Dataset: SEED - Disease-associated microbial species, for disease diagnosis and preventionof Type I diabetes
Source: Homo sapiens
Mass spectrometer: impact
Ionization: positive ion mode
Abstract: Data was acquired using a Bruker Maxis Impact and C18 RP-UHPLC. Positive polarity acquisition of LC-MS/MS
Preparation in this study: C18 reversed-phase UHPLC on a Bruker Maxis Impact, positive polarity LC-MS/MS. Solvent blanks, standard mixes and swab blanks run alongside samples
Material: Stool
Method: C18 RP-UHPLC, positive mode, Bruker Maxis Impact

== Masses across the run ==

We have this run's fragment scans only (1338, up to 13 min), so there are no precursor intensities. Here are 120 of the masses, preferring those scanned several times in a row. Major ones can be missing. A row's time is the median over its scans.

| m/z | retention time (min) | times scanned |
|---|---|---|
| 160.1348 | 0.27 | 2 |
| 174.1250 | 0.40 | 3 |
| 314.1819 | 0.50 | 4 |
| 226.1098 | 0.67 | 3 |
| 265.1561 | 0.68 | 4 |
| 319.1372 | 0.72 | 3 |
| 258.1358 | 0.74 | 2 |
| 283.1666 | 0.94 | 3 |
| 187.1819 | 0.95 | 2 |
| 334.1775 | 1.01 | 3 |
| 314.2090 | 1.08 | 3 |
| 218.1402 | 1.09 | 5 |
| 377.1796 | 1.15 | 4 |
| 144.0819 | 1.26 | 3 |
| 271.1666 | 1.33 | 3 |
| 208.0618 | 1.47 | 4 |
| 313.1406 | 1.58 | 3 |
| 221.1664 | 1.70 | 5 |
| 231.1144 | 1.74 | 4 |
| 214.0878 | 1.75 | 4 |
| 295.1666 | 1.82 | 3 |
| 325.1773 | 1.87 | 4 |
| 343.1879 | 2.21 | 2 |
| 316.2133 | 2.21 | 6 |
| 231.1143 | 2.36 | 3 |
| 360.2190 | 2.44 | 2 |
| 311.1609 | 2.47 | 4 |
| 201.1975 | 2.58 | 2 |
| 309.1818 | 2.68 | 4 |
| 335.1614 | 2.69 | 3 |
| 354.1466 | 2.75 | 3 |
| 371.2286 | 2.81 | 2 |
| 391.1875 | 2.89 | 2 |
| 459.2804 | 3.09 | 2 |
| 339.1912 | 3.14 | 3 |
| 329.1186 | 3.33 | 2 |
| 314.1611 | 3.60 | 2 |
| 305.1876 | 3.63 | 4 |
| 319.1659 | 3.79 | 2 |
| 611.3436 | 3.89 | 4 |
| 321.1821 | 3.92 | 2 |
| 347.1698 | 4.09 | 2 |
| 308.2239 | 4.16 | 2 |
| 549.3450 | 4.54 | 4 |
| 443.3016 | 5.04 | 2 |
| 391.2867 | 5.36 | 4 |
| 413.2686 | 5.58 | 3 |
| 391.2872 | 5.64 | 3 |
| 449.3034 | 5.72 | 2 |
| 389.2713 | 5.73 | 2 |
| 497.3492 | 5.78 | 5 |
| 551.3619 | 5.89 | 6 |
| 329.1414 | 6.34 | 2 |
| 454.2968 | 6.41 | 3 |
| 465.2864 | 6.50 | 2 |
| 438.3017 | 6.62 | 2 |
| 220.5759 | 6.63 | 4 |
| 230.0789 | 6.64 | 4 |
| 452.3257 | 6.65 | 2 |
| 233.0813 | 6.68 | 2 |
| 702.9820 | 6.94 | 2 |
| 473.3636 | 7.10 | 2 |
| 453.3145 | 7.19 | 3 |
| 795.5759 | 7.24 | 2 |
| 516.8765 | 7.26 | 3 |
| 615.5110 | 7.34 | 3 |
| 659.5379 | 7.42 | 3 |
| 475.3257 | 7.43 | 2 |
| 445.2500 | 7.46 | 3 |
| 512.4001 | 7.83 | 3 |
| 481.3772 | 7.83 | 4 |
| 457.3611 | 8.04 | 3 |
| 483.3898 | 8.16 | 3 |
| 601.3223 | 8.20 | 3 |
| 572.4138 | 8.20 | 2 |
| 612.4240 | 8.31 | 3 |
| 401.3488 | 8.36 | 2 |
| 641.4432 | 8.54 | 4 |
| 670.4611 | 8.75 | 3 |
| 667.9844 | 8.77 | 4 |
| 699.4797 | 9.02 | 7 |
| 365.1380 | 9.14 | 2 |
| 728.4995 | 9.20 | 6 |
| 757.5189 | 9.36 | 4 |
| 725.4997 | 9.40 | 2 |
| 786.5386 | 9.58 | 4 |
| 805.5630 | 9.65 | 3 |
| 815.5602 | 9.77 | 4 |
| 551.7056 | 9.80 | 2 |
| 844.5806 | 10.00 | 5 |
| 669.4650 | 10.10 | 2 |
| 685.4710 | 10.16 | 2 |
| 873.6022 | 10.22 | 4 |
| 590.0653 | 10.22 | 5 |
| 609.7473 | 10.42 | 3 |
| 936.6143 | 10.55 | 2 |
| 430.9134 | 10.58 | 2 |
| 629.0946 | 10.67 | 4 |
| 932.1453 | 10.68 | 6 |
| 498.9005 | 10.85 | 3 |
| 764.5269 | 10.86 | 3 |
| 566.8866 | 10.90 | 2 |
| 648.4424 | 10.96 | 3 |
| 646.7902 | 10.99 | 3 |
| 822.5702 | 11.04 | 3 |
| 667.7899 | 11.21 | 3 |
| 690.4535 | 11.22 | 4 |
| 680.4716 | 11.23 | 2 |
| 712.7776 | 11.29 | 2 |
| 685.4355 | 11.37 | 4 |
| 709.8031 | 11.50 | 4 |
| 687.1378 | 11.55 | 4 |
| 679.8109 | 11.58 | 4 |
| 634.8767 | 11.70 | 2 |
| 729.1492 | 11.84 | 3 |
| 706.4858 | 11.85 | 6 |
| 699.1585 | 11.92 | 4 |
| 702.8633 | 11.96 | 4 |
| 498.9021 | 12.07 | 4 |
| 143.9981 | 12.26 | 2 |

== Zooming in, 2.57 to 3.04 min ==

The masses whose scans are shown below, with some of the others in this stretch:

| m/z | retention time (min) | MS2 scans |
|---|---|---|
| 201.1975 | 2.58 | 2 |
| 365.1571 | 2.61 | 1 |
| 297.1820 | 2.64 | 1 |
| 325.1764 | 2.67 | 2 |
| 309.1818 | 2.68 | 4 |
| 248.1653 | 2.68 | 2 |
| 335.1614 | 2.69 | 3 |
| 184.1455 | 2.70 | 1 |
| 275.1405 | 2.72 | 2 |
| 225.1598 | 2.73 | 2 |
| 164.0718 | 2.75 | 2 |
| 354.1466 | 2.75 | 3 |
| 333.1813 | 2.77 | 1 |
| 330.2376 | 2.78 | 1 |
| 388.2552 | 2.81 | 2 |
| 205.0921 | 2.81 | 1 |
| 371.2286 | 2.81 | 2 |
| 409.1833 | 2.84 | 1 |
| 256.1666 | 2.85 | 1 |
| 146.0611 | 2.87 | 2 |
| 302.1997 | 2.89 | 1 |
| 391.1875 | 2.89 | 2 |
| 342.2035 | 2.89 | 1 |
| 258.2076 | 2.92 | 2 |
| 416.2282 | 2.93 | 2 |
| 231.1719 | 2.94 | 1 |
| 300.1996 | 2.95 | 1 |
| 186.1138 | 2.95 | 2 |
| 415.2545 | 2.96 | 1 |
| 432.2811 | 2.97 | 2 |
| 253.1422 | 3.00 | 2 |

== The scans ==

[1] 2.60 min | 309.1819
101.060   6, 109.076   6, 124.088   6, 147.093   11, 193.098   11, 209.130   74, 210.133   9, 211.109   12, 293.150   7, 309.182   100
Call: Ion formula probably C16H25N2O4+. The call may need more than this one scan.
Peaks:
  309.182 C16H25N2O4+ (precursor)
  293.150 C15H21N2O4+ (loss of CH4)
  211.109 C10H15N2O3+ (loss of C6H10O)
  209.130 C11H17N2O2+ (loss of C5H8O2)
  193.098 C10H13N2O2+ (loss of C6H12O2)
  147.093 C9H11N2+ (loss of C7H14O4)
  109.076 C6H9N2+
  101.060 C5H9O2+

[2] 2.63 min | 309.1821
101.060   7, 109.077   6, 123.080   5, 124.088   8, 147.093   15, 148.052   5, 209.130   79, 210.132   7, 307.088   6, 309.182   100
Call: Ranked ion formulas (unconfirmed): C16H25N2O4+, score 0.66. The first would be C16H24N2O4 as [M+H]+. Under C16H25N2O4+: fragment formulas: 209.130 C11H17N2O2+, 147.093 C9H11N2+, 123.080 C8H11O+, 109.077 C6H9N2+, 101.060 C5H9O2+. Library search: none.

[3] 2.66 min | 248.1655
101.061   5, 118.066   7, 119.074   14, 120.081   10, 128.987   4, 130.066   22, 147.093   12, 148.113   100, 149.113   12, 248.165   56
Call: Ion formula C15H22NO2+; adduct and structure open.
Peaks:
  248.165 C15H22NO2+ (precursor)
  148.113 C10H14N+ (loss of C5H8O2)
  130.066 C9H8N+ (loss of C6H14O2)
  120.081 C8H10N+ (loss of C7H12O2)
  119.074 C8H9N+•
  118.066 C8H8N+ (loss of C7H14O2)
  101.061 C5H9O2+ (loss of C10H13N)

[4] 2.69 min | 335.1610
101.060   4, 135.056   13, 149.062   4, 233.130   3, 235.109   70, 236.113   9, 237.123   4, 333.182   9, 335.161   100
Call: Ranked ion formulas (unconfirmed): C17H23N2O5+, score 0.52. The first would be C17H22N2O5 as [M+H]+. Under C17H23N2O5+: assigned ions: 235.109 C12H15N2O3+, 233.130 C13H17N2O2+, 149.062 C9H9O2+, 135.056 C7H7N2O+, 101.060 C5H9O2+. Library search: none.

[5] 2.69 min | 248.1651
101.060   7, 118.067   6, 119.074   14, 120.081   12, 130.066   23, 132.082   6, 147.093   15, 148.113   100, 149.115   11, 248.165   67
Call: Ion formula C15H22NO2+; adduct and structure open.
Peaks:
  248.165 C15H22NO2+ (precursor)
  148.113 C10H14N+ (loss of C5H8O2)
  132.082 C9H10N+ (loss of C6H12O2)
  130.066 C9H8N+ (loss of C6H14O2)
  120.081 C8H10N+ (loss of C7H12O2)
  119.074 C8H9N+•
  118.067 C8H8N+ (loss of C7H14O2)
  101.060 C5H9O2+ (loss of C10H13N)

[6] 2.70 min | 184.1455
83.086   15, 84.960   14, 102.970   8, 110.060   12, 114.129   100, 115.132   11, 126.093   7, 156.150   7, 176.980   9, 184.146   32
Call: Ion C9H18N3O+, likely [M+H]+ of C9H17N3O; structure open.
Ranked candidates for C9H17N3O [M+H]+:
  0.16 CCCCCC1C(=O)N=C(N)N1C (in silico)
  0.84 not listed
Peaks:
  184.146 C9H18N3O+ (precursor)
  156.150 C8H18N3+ (loss of CO)
  126.093 C7H12NO+ (loss of C2H6N2)
  114.129 C7H16N+ (loss of C2H2N2O)
  110.060 C6H8NO+ (loss of C3H10N2)
  83.086 C6H11+ (loss of C3H7N3O)

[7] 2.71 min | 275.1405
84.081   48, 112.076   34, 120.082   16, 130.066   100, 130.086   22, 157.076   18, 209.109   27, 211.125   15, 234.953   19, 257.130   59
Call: Ion C15H19N2O3+, likely [M+H]+ of C15H18N2O3; structure open.
Ranked candidates for C15H18N2O3 [M+H]+:
  0.11 O=C(O)CCCCNCC(=O)c1c[nH]c2ccccc12 (in silico)
  0.89 not listed
Peaks:
  257.130 C15H17N2O2+ (loss of H2O)
  211.125 C14H15N2+ (loss of CH2O2 + H2O)
  209.109 C14H13N2+
  157.076 C10H9N2+ (loss of C5H10O3)
  130.066 C9H8N+ (loss of C6H11NO3)
  120.082 C8H10N+ (loss of C7H9NO3)
  112.076 C6H10NO+ (loss of C9H9NO2)
  84.081 C5H10N+ (loss of C10H9NO3)

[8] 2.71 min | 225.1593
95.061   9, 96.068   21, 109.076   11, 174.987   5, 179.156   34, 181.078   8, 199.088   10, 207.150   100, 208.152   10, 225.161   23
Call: Ion C12H21N2O2+, likely [M+H]+ of C12H20N2O2; structure open.
Peaks:
  225.161 C12H21N2O2+ (precursor)
  207.150 C12H19N2O+ (loss of H2O)
  179.156 C11H19N2+ (loss of CH2O2)
  109.076 C6H9N2+ (loss of C6H12O2)
  95.061 C5H7N2+ (loss of C7H14O2)

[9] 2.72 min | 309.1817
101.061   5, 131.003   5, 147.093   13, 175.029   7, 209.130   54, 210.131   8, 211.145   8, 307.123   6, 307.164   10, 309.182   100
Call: Ion formula probably C16H25N2O4+. The call may need more than this one scan.
Peaks:
  309.182 C16H25N2O4+ (precursor)
  211.145 C11H19N2O2+ (loss of C5H6O2)
  209.130 C11H17N2O2+ (loss of C5H8O2)
  147.093 C9H11N2+ (loss of C7H14O4)
  101.061 C5H9O2+

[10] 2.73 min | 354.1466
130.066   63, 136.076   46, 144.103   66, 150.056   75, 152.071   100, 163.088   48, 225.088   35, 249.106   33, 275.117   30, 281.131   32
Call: Likely metal adduct ion.

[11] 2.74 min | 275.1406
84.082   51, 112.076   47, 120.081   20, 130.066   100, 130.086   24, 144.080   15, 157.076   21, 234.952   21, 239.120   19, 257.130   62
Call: Ion C15H19N2O3+, likely [M+H]+ of C15H18N2O3; structure open.
Ranked candidates for C15H18N2O3 [M+H]+:
  0.11 O=C(O)CCCCNCC(=O)c1c[nH]c2ccccc12 (in silico)
  0.89 not listed
Peaks:
  257.130 C15H17N2O2+ (loss of H2O)
  239.120 C15H15N2O+ (loss of 2 H2O)
  157.076 C10H9N2+ (loss of C5H10O3)
  130.086 C6H12NO2+ (loss of C9H7NO)
  130.066 C9H8N+ (loss of C6H11NO3)
  120.081 C8H10N+ (loss of C7H9NO3)
  112.076 C6H10NO+ (loss of C9H9NO2)
  84.082 C5H10N+ (loss of C10H9NO3)

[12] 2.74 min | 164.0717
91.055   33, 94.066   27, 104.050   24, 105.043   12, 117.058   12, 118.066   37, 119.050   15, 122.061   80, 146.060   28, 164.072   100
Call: Ion formula C9H10NO2+; adduct and structure open.
Peaks:
  164.072 C9H10NO2+ (precursor)
  146.060 C9H8NO+ (loss of H2O)
  122.061 C7H8NO+ (loss of C2H2O)
  119.050 C8H7O+ (loss of CH3NO)
  118.066 C8H8N+ (loss of CH2O2)
  117.058 C8H7N+•
  104.050 C7H6N+ (loss of C2H4O2)
  94.066 C6H8N+ (loss of C3H2O2)
  91.055 C7H7+ (loss of C2H3NO2)

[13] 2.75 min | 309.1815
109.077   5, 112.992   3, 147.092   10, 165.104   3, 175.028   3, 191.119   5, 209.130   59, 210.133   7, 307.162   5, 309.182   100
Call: Ranked ion formulas (unconfirmed): C16H25N2O4+, score 0.68. The first would be C16H24N2O4 as [M+H]+. Under C16H25N2O4+: fragment formulas: 209.130 C11H17N2O2+, 191.119 C11H15N2O+, 165.104 C9H13N2O+, 147.092 C9H11N2+, 109.077 C6H9N2+. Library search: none.

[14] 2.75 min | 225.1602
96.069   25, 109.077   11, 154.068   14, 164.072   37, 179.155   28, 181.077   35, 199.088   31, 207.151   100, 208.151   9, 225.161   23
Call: Ion C12H21N2O2+, likely [M+H]+ of C12H20N2O2; structure open. A better scan would help confirm this.
Ranked candidates for C12H20N2O2 [M+H]+:
  0.40 8-(1-methylimidazol-2-yl)octanoic acid, Cn1ccnc1CCCCCCCC(=O)O
  0.60 not listed
Peaks:
  225.161 C12H21N2O2+ (precursor)
  207.151 C12H19N2O+ (loss of H2O)
  179.155 C11H19N2+ (loss of CH2O2)
  109.077 C6H9N2+ (loss of C6H12O2)

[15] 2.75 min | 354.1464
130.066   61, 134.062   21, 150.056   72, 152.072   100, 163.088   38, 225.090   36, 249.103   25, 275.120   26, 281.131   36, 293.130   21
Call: Ion C19H20N3O4+, likely [M+H]+ of C19H19N3O4; structure open.
Ranked candidates for C19H19N3O4 [M+H]+:
  0.46 Cc1ncc(CO)c(C2NC(C(=O)O)Cc3c2[nH]c2ccccc32)c1O
  0.09 Cc1ncc(CO)c(C=NC(Cc2c[nH]c3ccccc23)C(=O)O)c1O
  0.03 O=C(O)C1=CC(=CC=NC(Cc2c[nH]c3ccccc23)C(=O)O)CCN1
  0.42 not listed
Peaks:
  293.130 C18H17N2O2+ (loss of CH3NO2)
  281.131 C17H17N2O2+ (loss of C2H3NO2)
  275.120 C18H15N2O+ (loss of CH5NO3)
  249.103 C16H13N2O+ (loss of C3H7NO3)
  225.090 C10H13N2O4+ (loss of C9H7N)
  163.088 C9H11N2O+ (loss of C10H9NO3)
  152.072 C8H10NO2+
  150.056 C8H8NO2+
  134.062 C8H8NO+
  130.066 C9H8N+

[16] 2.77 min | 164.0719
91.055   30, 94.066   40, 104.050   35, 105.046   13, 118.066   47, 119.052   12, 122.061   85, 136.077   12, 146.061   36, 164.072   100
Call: Ion formula C9H10NO2+; adduct and structure open.
Peaks:
  164.072 C9H10NO2+ (precursor)
  146.061 C9H8NO+ (loss of H2O)
  136.077 C8H10NO+ (loss of CO)
  122.061 C7H8NO+ (loss of C2H2O)
  118.066 C8H8N+ (loss of CH2O2)
  104.050 C7H6N+ (loss of C2H4O2)
  94.066 C6H8N+ (loss of C3H2O2)
  91.055 C7H7+ (loss of C2H3NO2)

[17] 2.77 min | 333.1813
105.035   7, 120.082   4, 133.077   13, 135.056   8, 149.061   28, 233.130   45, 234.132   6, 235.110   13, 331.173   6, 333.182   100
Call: Ion formula probably C16H26N2NaO4+. This ion alone may not settle the call.
Peaks:
  333.182 C16H26N2NaO4+ (precursor)
  233.130 C13H17N2O2+
  149.061 C9H9O2+ (loss of C7H17N2NaO2)
  135.056 C7H7N2O+ (loss of C9H19NaO3)
  133.077 C8H9N2+
  120.082 C8H10N+
  105.035 C7H5O+

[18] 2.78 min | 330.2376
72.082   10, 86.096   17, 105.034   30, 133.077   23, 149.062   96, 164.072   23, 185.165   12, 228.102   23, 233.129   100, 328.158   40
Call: Fragments with one fitting formula: 86.096 C5H12N+, 72.082 C4H10N+. Commonly read as 86.096 (leucine or isoleucine immonium), though other structures fit. Formula: undetermined. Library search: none.

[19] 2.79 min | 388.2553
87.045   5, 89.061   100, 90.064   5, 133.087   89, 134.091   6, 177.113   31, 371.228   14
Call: Likely Octaethylene glycol, OCCOCCOCCOCCOCCOCCOCCOCCO (C16H34O9, [M+NH4]+). Likely class: Organooxygen compounds.
Ranked candidates for C16H34O9 [M+NH4]+:
  0.88 Octaethylene glycol, OCCOCCOCCOCCOCCOCCOCCOCCO
  0.12 not listed
Peaks:
  371.228 C16H35O9+ (loss of NH3)
  177.113 C8H17O4+ (piece *CCOCCOCCOCCO)
  133.087 C6H13O3+ (piece *CCOCCOCCO)
  89.061 C4H9O2+ (piece *CCOCCO)
  87.045 C4H7O2+

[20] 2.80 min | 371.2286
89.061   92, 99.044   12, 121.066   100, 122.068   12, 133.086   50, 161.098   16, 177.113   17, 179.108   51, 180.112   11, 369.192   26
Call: Comes out with scan 19, and the two masses fit one molecule, C16H34O9, as [M+NH4]+ there and [M+H]+ here. From this scan alone: Fragments with one fitting formula: 89.061 C4H9O2+. Commonly read as 89.061 (polyethylene glycol unit), though other structures fit. Formula: undetermined. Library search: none.

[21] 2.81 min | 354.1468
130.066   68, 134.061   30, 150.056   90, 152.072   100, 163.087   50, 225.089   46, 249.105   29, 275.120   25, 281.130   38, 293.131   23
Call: Ion C19H20N3O4+, likely [M+H]+ of C19H19N3O4; structure open.
Ranked candidates for C19H19N3O4 [M+H]+:
  0.46 Cc1ncc(CO)c(C2NC(C(=O)O)Cc3c2[nH]c2ccccc32)c1O
  0.09 Cc1ncc(CO)c(C=NC(Cc2c[nH]c3ccccc23)C(=O)O)c1O
  0.03 O=C(O)C1=CC(=CC=NC(Cc2c[nH]c3ccccc23)C(=O)O)CCN1
  0.42 not listed
Peaks:
  293.131 C18H17N2O2+ (loss of CH3NO2)
  281.130 C17H17N2O2+ (loss of C2H3NO2)
  275.120 C18H15N2O+ (loss of CH5NO3)
  249.105 C16H13N2O+ (loss of C3H7NO3)
  225.089 C10H13N2O4+ (loss of C9H7N)
  163.087 C9H11N2O+ (loss of C10H9NO3)
  152.072 C8H10NO2+
  150.056 C8H8NO2+
  134.061 C8H8NO+
  130.066 C9H8N+

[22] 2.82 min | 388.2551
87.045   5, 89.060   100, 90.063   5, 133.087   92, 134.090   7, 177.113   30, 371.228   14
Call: Likely Octaethylene glycol, OCCOCCOCCOCCOCCOCCOCCOCCO (C16H34O9, [M+NH4]+). Likely class: Organooxygen compounds.
Ranked candidates for C16H34O9 [M+NH4]+:
  0.89 Octaethylene glycol, OCCOCCOCCOCCOCCOCCOCCOCCO
  0.11 not listed
Peaks:
  371.228 C16H35O9+ (loss of NH3)
  177.113 C8H17O4+ (piece *CCOCCOCCOCCO)
  133.087 C6H13O3+ (piece *CCOCCOCCO)
  89.060 C4H9O2+ (piece *CCOCCO)
  87.045 C4H7O2+

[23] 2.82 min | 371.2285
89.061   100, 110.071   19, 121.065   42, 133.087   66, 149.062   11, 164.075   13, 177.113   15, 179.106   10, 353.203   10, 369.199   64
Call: Elutes with scan 19, and together they fit one molecule, C16H34O9, as [M+NH4]+ there and [M+H]+ here. Tentatively Octaethylene glycol, OCCOCCOCCOCCOCCOCCOCCOCCO (C16H34O9, [M+H]+). A better scan would help confirm this.
Ranked candidates for C16H34O9 [M+H]+:
  0.64 Octaethylene glycol, OCCOCCOCCOCCOCCOCCOCCOCCO
  0.36 not listed
Peaks:
  177.113 C8H17O4+ (loss of C8H18O5)
  149.062 C9H9O2+
  133.087 C6H13O3+
  121.065 C8H9O+
  89.061 C4H9O2+

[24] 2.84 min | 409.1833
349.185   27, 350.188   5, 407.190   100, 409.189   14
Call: Comes out with scan 19, and the two masses fit one molecule, C16H34O9, as [M+NH4]+ there and [M+K]+ here. So this ion is probably C16H34KO9+.

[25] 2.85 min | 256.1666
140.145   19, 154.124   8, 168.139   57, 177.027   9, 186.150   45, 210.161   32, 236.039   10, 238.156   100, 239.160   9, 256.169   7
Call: Ion formula probably C12H22N3O3+.
Peaks:
  256.169 C12H22N3O3+ (precursor)
  238.156 C12H20N3O2+ (loss of H2O)
  210.161 C11H20N3O+ (loss of CH2O2)
  186.150 C10H20NO2+ (loss of C2H2N2O)
  168.139 C10H18NO+ (loss of C2H4N2O2)
  154.124 C9H16NO+ (loss of C3H6N2O2)
  140.145 C9H18N+ (loss of C3H4N2O3)

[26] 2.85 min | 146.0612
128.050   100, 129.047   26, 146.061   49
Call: Ion formula C9H8NO+; adduct and structure open. Likely class: Isoquinolines and derivatives.
Peaks:
  146.061 C9H8NO+ (precursor)
  128.050 C9H6N+ (loss of H2O)

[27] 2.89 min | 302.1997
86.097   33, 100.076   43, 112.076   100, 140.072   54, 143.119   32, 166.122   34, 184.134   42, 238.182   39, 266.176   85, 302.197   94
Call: Ion C15H28NO5+, likely [M+H]+ of C15H27NO5; structure open.
Peaks:
  302.197 C15H28NO5+ (precursor)
  266.176 C15H24NO3+ (loss of 2 H2O)
  238.182 C14H24NO2+ (loss of CH2O2 + H2O)
  184.134 C10H18NO2+ (loss of C5H10O3)
  140.072 C7H10NO2+ (loss of C8H18O3)
  112.076 C6H10NO+ (loss of C9H18O4)
  100.076 C5H10NO+
  86.097 C5H12N+

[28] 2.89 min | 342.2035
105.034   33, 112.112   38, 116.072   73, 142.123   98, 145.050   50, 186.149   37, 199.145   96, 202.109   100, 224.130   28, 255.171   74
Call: Ion formula probably C16H28N3O5+. The call may need more than this one scan.
Peaks:
  255.171 C13H23N2O3+ (loss of C3H5NO2)
  224.130 C12H18NO3+ (loss of C4H10N2O2)
  202.109 C9H16NO4+ (loss of C7H12N2O)
  199.145 C10H19N2O2+ (loss of C6H9NO3)
  186.149 C10H20NO2+ (loss of C6H8N2O3)
  145.050 C6H9O4+ (loss of C10H19N3O)
  142.123 C8H16NO+
  116.072 C5H10NO2+
  112.112 C7H14N+
  105.034 C7H5O+

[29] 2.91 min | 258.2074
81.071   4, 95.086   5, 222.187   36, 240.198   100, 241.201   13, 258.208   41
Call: Ion C14H28NO3+, likely [M+H]+ of C14H27NO3; structure open.
Ranked candidates for C14H27NO3 [M+H]+:
  0.21 CC1NC(CCCCCCCC(=O)O)CCC1O
  0.79 not listed
Peaks:
  258.208 C14H28NO3+ (precursor)
  240.198 C14H26NO2+ (loss of H2O)
  222.187 C14H24NO+ (loss of 2 H2O)
  95.086 C7H11+ (loss of C7H17NO3)
  81.071 C6H9+ (loss of C8H19NO3)

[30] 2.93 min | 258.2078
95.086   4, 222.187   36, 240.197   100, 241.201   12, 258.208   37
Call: Ion C14H28NO3+, likely [M+H]+ of C14H27NO3; structure open.
Ranked candidates for C14H27NO3 [M+H]+:
  0.21 CC1NC(CCCCCCCC(=O)O)CCC1O
  0.79 not listed
Peaks:
  258.208 C14H28NO3+ (precursor)
  240.197 C14H26NO2+ (loss of H2O)
  222.187 C14H24NO+ (loss of 2 H2O)
  95.086 C7H11+ (loss of C7H17NO3)

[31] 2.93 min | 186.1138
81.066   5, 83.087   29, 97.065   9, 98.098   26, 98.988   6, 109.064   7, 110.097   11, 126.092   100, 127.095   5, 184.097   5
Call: Ion formula C9H16NO3+; adduct and structure open.
Peaks:
  126.092 C7H12NO+ (loss of C2H4O2)
  110.097 C7H12N+ (loss of C2H4O3)
  98.098 C6H12N+ (loss of C3H4O3)
  97.065 C6H9O+ (loss of C3H7NO2)
  83.087 C6H11+ (loss of C3H5NO3)

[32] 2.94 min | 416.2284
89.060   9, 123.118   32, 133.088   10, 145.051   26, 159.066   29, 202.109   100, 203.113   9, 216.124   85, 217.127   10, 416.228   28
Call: Ion C20H34NO8+, likely [M+H]+ of C20H33NO8; structure open.
Ranked candidates for C20H33NO8 [M+H]+:
  0.17 COC(=O)CCC(=O)OCCN1C(C)(C)CC(OC(=O)CCC(=O)O)CC1(C)C (in silico)
  0.83 not listed
Peaks:
  416.228 C20H34NO8+ (precursor)
  216.124 C10H18NO4+
  202.109 C9H16NO4+
  159.066 C7H11O4+
  145.051 C6H9O4+
  133.088 C6H13O3+
  123.118 C9H15+
  89.060 C4H9O2+

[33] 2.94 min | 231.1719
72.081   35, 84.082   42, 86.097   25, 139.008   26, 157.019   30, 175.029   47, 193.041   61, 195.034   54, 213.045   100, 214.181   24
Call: Ion formula probably C11H23N2O3+. The call may need more than this one scan. Much of the strong signal is not assigned to this ion.

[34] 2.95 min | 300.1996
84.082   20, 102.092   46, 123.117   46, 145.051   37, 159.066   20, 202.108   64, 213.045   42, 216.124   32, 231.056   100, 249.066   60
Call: Fragments with one fitting formula: 123.117 C9H15+, 84.082 C5H10N+. Commonly read as 84.082 (lysine or pipecolate immonium), though other structures fit. Formula: undetermined. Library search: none.

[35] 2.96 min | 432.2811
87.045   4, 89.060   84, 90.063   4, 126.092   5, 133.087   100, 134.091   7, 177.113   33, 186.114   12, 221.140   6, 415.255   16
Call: Likely Nonaethylene glycol, OCCOCCOCCOCCOCCOCCOCCOCCOCCO (C18H38O10, [M+NH4]+). Likely class: Organooxygen compounds.
Ranked candidates for C18H38O10 [M+NH4]+:
  0.86 Nonaethylene glycol, OCCOCCOCCOCCOCCOCCOCCOCCOCCO
  0.14 not listed
Peaks:
  415.255 C18H39O10+ (loss of NH3)
  221.140 C10H21O5+ (piece *CCOCCOCCOCCOCCO)
  186.114 C9H16NO3+
  177.113 C8H17O4+ (piece *CCOCCOCCOCCO)
  133.087 C6H13O3+ (piece *CCOCCOCCO)
  89.060 C4H9O2+ (piece *CCOCCO)
  87.045 C4H7O2+

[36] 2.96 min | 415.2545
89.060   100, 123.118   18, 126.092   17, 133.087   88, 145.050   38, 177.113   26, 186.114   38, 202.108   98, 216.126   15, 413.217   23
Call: Comes out with scan 35, and together they fit one molecule, C18H38O10, as [M+NH4]+ there and [M+H]+ here. Tentatively Nonaethylene glycol, OCCOCCOCCOCCOCCOCCOCCOCCOCCO (C18H38O10, [M+H]+).
Ranked candidates for C18H38O10 [M+H]+:
  0.65 Nonaethylene glycol, OCCOCCOCCOCCOCCOCCOCCOCCOCCO
  0.35 not listed
Peaks:
  177.113 C8H17O4+
  145.050 C6H9O4+
  133.087 C6H13O3+
  123.118 C9H15+
  89.060 C4H9O2+

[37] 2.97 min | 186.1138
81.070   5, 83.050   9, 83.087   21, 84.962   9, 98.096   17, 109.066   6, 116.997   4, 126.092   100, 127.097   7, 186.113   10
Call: Ion C9H16NO3+, likely [M+H]+ of C9H15NO3; structure open.
Peaks:
  186.113 C9H16NO3+ (precursor)
  126.092 C7H12NO+ (loss of C2H4O2)
  109.066 C7H9O+ (loss of C2H7NO2)
  98.096 C6H12N+ (loss of C3H4O3)
  83.087 C6H11+ (loss of C3H5NO3)
  83.050 C5H7O+ (loss of C4H9NO2)
  81.070 C6H9+ (loss of C3H7NO3)

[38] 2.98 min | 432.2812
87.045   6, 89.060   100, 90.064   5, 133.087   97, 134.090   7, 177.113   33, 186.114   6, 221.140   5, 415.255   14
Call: Likely Nonaethylene glycol, OCCOCCOCCOCCOCCOCCOCCOCCOCCO (C18H38O10, [M+NH4]+). Likely class: Organooxygen compounds.
Ranked candidates for C18H38O10 [M+NH4]+:
  0.86 Nonaethylene glycol, OCCOCCOCCOCCOCCOCCOCCOCCOCCO
  0.14 not listed
Peaks:
  415.255 C18H39O10+ (loss of NH3)
  221.140 C10H21O5+ (piece *CCOCCOCCOCCOCCO)
  186.114 C9H16NO3+
  177.113 C8H17O4+ (piece *CCOCCOCCOCCO)
  133.087 C6H13O3+ (piece *CCOCCOCCO)
  89.060 C4H9O2+ (piece *CCOCCO)
  87.045 C4H7O2+

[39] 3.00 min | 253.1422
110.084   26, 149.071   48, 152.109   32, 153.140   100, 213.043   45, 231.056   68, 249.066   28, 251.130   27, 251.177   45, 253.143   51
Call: Formula: undetermined. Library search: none.

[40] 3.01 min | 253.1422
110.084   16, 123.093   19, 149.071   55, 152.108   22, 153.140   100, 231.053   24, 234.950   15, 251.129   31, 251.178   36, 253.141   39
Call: Fragments with one fitting formula: 123.093 C7H11N2+. Formula: undetermined. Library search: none.

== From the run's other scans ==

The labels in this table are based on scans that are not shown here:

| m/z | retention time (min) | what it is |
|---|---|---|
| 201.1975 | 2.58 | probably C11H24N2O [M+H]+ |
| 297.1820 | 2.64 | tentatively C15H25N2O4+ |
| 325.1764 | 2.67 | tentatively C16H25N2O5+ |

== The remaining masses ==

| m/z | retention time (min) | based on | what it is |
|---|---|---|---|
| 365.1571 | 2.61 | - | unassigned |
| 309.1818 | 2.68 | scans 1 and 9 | tentatively C16H25N2O4+ |
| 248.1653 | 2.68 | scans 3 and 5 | C15H22NO2+ |
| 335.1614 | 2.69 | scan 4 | unassigned |
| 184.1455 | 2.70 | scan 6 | probably C9H17N3O [M+H]+ |
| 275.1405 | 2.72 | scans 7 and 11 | probably C15H18N2O3 [M+H]+ |
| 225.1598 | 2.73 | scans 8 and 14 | probably C12H20N2O2 [M+H]+ |
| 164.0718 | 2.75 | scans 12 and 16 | C9H10NO2+ |
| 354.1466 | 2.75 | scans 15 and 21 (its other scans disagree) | probably C19H19N3O4 [M+H]+ |
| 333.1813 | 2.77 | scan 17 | tentatively C16H26N2NaO4+ |
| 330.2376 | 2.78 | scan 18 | unassigned |
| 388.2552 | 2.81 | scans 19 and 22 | likely Octaethylene glycol, C16H34O9 [M+NH4]+, usually a lab contaminant |
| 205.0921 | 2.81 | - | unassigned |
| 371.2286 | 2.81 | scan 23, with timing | probably [M+H]+ of the molecule that gives 388.2552 (likely Octaethylene glycol), usually a lab contaminant |
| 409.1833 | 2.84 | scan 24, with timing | probably [M+K]+ of the molecule that gives 388.2552 (likely Octaethylene glycol), usually a lab contaminant |
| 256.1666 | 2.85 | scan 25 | tentatively C12H22N3O3+ |
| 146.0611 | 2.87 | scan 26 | C9H8NO+ |
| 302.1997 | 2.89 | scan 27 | probably C15H27NO5 [M+H]+ |
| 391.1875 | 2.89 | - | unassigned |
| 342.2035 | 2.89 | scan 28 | tentatively C16H28N3O5+ |
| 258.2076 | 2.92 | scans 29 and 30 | probably C14H27NO3 [M+H]+ |
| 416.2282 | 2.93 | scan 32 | probably C20H33NO8 [M+H]+ |
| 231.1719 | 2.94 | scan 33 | tentatively C11H23N2O3+ (the spectrum may be mixed) |
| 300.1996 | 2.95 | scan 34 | unassigned |
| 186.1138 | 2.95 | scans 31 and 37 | probably C9H15NO3 [M+H]+ |
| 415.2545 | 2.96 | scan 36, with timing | probably [M+H]+ of the molecule that gives 432.2811 (likely Nonaethylene glycol), usually a lab contaminant |
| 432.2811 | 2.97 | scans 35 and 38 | likely Nonaethylene glycol, C18H38O10 [M+NH4]+, usually a lab contaminant |
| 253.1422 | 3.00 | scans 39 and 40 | unassigned |

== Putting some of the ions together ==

- At 2.81 min, 3 masses probably come from one molecule, likely Octaethylene glycol (C16H34O9), usually a lab contaminant: 388.2552 [M+NH4]+, 371.2286 [M+H]+ and 409.1833 [M+K]+.
- At 2.97 min, 2 masses probably come from one molecule, likely Nonaethylene glycol (C18H38O10), usually a lab contaminant: 432.2811 [M+NH4]+ and 415.2545 [M+H]+.